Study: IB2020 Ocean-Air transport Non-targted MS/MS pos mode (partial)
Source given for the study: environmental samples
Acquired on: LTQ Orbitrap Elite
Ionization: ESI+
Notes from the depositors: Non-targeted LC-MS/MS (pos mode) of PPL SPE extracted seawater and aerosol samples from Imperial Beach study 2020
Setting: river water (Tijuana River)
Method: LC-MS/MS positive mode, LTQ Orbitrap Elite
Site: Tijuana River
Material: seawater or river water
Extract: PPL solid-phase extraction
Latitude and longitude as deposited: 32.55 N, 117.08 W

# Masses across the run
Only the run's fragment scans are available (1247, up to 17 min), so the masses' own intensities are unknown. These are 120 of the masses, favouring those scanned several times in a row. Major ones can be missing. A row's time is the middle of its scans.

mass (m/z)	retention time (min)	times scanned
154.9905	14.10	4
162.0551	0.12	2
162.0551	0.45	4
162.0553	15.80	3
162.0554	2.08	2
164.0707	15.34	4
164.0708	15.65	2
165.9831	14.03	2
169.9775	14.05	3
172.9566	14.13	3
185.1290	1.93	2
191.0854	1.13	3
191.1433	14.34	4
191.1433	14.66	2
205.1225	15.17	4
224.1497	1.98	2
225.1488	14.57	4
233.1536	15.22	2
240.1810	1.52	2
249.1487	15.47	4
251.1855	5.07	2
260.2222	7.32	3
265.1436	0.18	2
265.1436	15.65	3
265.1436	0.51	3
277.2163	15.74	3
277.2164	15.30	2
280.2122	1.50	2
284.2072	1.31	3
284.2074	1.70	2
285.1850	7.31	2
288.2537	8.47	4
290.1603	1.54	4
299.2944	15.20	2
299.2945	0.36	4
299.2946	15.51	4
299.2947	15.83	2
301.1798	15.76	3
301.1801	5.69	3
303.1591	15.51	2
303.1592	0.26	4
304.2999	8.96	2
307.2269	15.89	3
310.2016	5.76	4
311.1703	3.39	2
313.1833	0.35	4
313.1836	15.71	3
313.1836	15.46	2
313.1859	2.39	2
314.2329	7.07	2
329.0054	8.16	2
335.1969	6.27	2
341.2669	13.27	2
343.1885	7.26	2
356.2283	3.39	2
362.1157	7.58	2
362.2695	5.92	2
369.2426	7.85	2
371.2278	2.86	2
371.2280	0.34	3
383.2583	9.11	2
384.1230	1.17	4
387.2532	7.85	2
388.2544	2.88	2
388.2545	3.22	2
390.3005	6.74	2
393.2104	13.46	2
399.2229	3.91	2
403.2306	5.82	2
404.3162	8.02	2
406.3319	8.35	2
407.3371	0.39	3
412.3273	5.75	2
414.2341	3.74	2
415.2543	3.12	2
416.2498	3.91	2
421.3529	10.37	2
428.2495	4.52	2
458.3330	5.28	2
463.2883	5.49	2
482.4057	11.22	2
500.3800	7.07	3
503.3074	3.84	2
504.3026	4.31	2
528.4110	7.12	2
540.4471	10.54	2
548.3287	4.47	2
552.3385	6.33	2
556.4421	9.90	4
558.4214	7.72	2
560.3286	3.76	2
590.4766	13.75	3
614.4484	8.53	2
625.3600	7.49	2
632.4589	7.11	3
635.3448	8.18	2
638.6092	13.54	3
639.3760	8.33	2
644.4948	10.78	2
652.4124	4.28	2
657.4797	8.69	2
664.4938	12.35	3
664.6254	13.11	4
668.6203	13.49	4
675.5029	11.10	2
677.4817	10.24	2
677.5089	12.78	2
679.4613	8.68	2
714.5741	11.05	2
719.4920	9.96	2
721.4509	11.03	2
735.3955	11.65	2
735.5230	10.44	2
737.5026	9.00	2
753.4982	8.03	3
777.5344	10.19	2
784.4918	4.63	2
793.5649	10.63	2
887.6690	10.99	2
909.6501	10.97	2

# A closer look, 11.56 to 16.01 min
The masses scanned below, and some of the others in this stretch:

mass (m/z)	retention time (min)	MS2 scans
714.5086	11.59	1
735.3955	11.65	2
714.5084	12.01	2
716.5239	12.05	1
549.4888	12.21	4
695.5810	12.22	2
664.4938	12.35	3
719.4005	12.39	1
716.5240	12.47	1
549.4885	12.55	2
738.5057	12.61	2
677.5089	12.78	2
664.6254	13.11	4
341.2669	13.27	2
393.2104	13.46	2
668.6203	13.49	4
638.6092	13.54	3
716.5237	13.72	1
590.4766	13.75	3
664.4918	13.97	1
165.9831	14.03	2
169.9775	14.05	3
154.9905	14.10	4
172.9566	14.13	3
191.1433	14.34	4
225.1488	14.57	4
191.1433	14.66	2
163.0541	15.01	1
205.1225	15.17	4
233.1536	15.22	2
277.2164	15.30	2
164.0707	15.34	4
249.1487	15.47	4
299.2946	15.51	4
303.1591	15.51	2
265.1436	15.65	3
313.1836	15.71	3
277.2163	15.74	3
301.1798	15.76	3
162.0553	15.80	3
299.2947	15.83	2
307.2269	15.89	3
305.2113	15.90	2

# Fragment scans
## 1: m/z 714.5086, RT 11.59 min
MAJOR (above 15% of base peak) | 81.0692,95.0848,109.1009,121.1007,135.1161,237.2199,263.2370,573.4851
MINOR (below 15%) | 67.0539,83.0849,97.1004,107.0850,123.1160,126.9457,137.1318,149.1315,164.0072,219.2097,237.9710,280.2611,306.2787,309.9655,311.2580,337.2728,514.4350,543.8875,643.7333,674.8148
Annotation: PE 34:3, C39H72NO8P, [M+H]+; phosphatidylethanolamine by its class-specific fragments.
Assigned peaks: 67.0539: C5H7+ | 81.0692: C6H9+ | 83.0849: C6H11+ | 95.0848: C7H11+ | 97.1004: C7H13+ | 107.0850: C8H11+ | 109.1009: C8H13+ | 121.1007: C9H13+ | 123.1160: C9H15+ | 135.1161: C10H15+ | 137.1318: C10H17+ | 149.1315: C11H17+ | 219.2097: C16H27+ | 237.2199: C16H29O+ | 263.2370: C18H31O+ | 306.2787: C20H36NO+ | 337.2728: C21H37O3+ | 514.4350: C30H61NO3P+ | 573.4851: C37H65O4+

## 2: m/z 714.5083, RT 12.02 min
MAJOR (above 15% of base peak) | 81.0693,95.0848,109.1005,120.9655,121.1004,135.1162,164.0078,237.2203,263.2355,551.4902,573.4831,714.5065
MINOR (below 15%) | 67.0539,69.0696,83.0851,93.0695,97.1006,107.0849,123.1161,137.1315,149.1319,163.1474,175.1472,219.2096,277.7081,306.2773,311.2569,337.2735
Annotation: Level 3: PE 34:3 | C39H72NO8P | [M+H]+.
Assigned peaks: 67.0539: C5H7+ | 69.0696: C5H9+ | 81.0693: C6H9+ | 83.0851: C6H11+ | 93.0695: C7H9+ | 95.0848: C7H11+ | 97.1006: C7H13+ | 107.0849: C8H11+ | 109.1005: C8H13+ | 121.1004: C9H13+ | 123.1161: C9H15+ | 135.1162: C10H15+ | 137.1315: C10H17+ | 149.1319: C11H17+ | 163.1474: C12H19+ | 175.1472: C13H19+ | 219.2096: C16H27+ | 237.2203: C16H29O+ | 263.2355: C18H31O+ | 306.2773: C20H36NO+ | 311.2569: C19H35O3+ | 714.5065: precursor

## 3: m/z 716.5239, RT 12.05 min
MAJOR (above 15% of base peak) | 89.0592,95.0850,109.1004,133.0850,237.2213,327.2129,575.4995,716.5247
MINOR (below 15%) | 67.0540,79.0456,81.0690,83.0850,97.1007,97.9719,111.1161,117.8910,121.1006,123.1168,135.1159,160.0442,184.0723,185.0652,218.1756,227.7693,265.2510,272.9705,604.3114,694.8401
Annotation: Formula only (level 4): ion C39H75NO8P+; adduct uncertain.
Assigned peaks: 67.0540: C5H7+ | 81.0690: C6H9+ | 83.0850: C6H11+ | 95.0850: C7H11+ | 97.1007: C7H13+ | 109.1004: C8H13+ | 111.1161: C8H15+ | 121.1006: C9H13+ | 123.1168: C9H15+ | 135.1159: C10H15+ | 184.0723: C5H15NO4P+ | 237.2213: C16H29O+ | 265.2510: C18H33O+ | 716.5247: precursor

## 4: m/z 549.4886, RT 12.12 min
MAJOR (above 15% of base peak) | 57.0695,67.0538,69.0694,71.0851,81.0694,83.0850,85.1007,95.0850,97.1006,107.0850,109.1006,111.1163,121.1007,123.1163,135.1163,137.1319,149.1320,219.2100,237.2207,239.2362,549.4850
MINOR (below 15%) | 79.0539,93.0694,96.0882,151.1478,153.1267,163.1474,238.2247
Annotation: Likely formula C35H66O5 ([M+H-H2O]+, ion C35H65O4+). Estimated probability 0.90.
Assigned peaks: 57.0695: C4H9+ | 67.0538: C5H7+ | 69.0694: C5H9+ | 71.0851: C5H11+ | 79.0539: C6H7+ | 81.0694: C6H9+ | 83.0850: C6H11+ | 85.1007: C6H13+ | 93.0694: C7H9+ | 95.0850: C7H11+ | 97.1006: C7H13+ | 107.0850: C8H11+ | 109.1006: C8H13+ | 111.1163: C8H15+ | 121.1007: C9H13+ | 123.1163: C9H15+ | 135.1163: C10H15+ | 137.1319: C10H17+ | 149.1320: C11H17+ | 151.1478: C11H19+ | 153.1267: C10H17O+ | 163.1474: C12H19+ | 219.2100: C16H27+ | 237.2207: C16H29O+ | 239.2362: C16H31O+ | 549.4850: precursor

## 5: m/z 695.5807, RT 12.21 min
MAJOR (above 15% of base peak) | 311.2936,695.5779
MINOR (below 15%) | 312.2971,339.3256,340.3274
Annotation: Candidate ion formulas, none certain: C42H79O7+, score 0.20.

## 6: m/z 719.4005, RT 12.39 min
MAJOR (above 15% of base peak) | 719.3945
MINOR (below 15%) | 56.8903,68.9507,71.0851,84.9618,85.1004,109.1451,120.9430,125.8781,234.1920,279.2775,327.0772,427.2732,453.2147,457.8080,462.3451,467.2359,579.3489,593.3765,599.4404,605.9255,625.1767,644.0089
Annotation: Small ions: 85.1004 C6H13+, 71.0851 C5H11+.

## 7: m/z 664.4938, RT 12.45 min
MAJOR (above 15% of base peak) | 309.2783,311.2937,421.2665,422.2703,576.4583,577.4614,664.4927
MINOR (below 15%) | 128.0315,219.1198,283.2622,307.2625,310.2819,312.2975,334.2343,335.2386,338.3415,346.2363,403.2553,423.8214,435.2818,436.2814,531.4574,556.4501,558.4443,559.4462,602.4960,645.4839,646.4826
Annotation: Tentatively Topostin D (D640), CCCCCCCCCCCCCC(CC(=O)NCC(=O)NC(CO)C(=O)O)OC(=O)CCCCCCCCCCCC(C)C or a related isomer (C36H68N2O7, [M+Na]+). Estimated probability 0.51. Class: Carboxylic acids and derivatives. The selected precursor is its M+1 isotope peak.

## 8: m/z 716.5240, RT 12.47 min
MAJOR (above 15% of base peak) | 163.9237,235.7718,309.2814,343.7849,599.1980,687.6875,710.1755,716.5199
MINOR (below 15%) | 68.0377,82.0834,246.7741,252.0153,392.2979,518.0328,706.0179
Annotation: Composition C39H75NO8P+; not identified further. A better scan would help confirm this.

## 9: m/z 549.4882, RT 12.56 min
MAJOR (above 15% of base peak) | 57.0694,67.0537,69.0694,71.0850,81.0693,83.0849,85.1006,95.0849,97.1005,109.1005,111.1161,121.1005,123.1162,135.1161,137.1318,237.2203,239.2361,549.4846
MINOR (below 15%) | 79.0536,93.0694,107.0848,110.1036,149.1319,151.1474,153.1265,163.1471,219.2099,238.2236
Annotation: Likely formula C35H66O5 ([M+H-H2O]+, ion C35H65O4+). Estimated probability 0.96. Class: Glycerolipids.
Assigned peaks: 57.0694: C4H9+ | 67.0537: C5H7+ | 69.0694: C5H9+ | 71.0850: C5H11+ | 79.0536: C6H7+ | 81.0693: C6H9+ | 83.0849: C6H11+ | 85.1006: C6H13+ | 93.0694: C7H9+ | 95.0849: C7H11+ | 97.1005: C7H13+ | 107.0848: C8H11+ | 109.1005: C8H13+ | 111.1161: C8H15+ | 121.1005: C9H13+ | 123.1162: C9H15+ | 135.1161: C10H15+ | 137.1318: C10H17+ | 149.1319: C11H17+ | 151.1474: C11H19+ | 153.1265: C10H17O+ | 163.1471: C12H19+ | 219.2099: C16H27+ | 237.2203: C16H29O+ | 239.2361: C16H31O+ | 549.4846: precursor

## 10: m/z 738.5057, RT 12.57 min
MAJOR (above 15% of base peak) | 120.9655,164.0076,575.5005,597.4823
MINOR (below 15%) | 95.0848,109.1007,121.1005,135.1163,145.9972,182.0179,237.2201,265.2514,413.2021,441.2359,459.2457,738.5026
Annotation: Likely formula C39H74NO8P ([M+Na]+, ion C39H74NNaO8P+). Estimated probability 0.92. Class: Glycerophospholipids.
Assigned peaks: 145.9972: C2H6NNaO3P+ | 164.0076: C2H8NNaO4P+ | 237.2201: C16H29O+ | 597.4823: C37H66NaO4+ | 738.5026: precursor

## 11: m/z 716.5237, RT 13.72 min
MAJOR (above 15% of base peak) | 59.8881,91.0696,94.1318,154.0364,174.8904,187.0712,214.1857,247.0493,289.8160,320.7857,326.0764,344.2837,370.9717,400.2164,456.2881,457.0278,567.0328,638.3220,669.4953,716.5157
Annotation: Composition C39H75NO8P+; not identified further. A better scan would help confirm this.

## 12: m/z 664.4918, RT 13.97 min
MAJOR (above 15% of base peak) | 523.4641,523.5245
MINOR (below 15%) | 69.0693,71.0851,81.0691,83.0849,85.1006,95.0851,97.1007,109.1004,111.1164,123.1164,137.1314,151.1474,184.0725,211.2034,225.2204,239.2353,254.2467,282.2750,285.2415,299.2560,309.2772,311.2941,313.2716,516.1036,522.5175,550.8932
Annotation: Composition C35H71NO8P+; not identified further.

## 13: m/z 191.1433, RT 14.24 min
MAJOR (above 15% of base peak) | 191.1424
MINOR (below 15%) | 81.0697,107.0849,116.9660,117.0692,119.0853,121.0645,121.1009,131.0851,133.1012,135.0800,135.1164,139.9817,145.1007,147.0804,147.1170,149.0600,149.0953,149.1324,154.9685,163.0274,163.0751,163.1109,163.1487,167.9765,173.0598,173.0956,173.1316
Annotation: Composition C13H19O+; not identified further.

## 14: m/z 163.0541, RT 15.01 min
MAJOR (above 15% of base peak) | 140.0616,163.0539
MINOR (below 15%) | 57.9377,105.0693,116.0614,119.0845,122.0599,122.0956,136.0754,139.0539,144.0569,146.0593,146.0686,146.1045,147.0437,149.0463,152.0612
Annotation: Likely calcium adduct ion: CaC7H11N2+. Estimated probability 0.51.

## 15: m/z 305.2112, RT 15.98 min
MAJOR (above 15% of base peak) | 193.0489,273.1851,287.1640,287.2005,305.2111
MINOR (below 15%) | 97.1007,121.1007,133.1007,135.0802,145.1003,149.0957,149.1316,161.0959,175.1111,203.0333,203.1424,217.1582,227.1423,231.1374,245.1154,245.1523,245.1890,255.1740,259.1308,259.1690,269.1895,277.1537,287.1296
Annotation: Composition C19H29O3+; not identified further. Estimated probability 0.98.
Assigned peaks: 97.1007: C7H13+ | 121.1007: C9H13+ | 133.1007: C10H13+ | 135.0802: C9H11O+ | 145.1003: C11H13+ | 149.0957: C10H13O+ | 149.1316: C11H17+ | 161.0959: C11H13O+ | 175.1111: C12H15O+ | 203.1424: C14H19O+ | 217.1582: C15H21O+ (loss of C4H8O2) | 227.1423: C16H19O+ | 231.1374: C15H19O2+ (loss of C4H10O) | 245.1523: C16H21O2+ (loss of C3H8O) | 245.1890: C17H25O+ (loss of C2H4O2) | 255.1740: C18H23O+ | 259.1690: C17H23O2+ (loss of C2H6O) | 269.1895: C19H25O+ (loss of 2 H2O) | 287.2005: C19H27O2+ (loss of H2O) | 305.2111: precursor

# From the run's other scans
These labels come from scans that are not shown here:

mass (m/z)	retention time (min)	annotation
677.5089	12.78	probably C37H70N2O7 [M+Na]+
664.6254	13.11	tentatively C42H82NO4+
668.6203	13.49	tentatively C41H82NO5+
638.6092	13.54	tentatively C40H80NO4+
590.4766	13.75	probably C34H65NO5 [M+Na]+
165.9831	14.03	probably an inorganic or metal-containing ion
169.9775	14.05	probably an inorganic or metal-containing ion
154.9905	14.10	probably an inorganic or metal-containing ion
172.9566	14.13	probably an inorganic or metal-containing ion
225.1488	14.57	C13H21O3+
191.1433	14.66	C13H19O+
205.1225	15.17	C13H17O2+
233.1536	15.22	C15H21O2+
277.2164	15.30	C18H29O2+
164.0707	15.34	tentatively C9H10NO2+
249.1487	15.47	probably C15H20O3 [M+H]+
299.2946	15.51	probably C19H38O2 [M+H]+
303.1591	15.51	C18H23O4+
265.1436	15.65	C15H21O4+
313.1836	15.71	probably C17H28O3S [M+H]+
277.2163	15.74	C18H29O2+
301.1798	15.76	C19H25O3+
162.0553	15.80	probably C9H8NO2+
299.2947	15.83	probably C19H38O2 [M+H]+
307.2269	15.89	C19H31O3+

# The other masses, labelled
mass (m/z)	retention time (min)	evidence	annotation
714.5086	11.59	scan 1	PE 34:3, C39H72NO8P [M+H]+
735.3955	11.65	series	likely a PEG-type polymer or detergent, one of a series with steps of C2H4O
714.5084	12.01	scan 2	PE 34:3, C39H72NO8P [M+H]+
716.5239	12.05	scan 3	C39H75NO8P+
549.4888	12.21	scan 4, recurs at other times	probably C35H66O5 [M+H-H2O]+ (perhaps background, or a peak's tail)
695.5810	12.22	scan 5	not assigned
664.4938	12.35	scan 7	perhaps an isotope peak of C36H68N2NaO7+
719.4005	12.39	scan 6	not assigned
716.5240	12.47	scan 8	probably C39H75NO8P+
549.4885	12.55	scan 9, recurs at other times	probably C35H66O5 [M+H-H2O]+ (perhaps background, or a peak's tail)
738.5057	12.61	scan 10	probably C39H74NO8P [M+Na]+
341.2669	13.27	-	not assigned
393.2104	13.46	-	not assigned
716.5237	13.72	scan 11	probably C39H75NO8P+
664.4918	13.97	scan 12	probably C35H71NO8P+
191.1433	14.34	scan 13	probably C13H19O+
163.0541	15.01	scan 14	probably a calcium adduct ion
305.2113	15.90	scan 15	C19H29O3+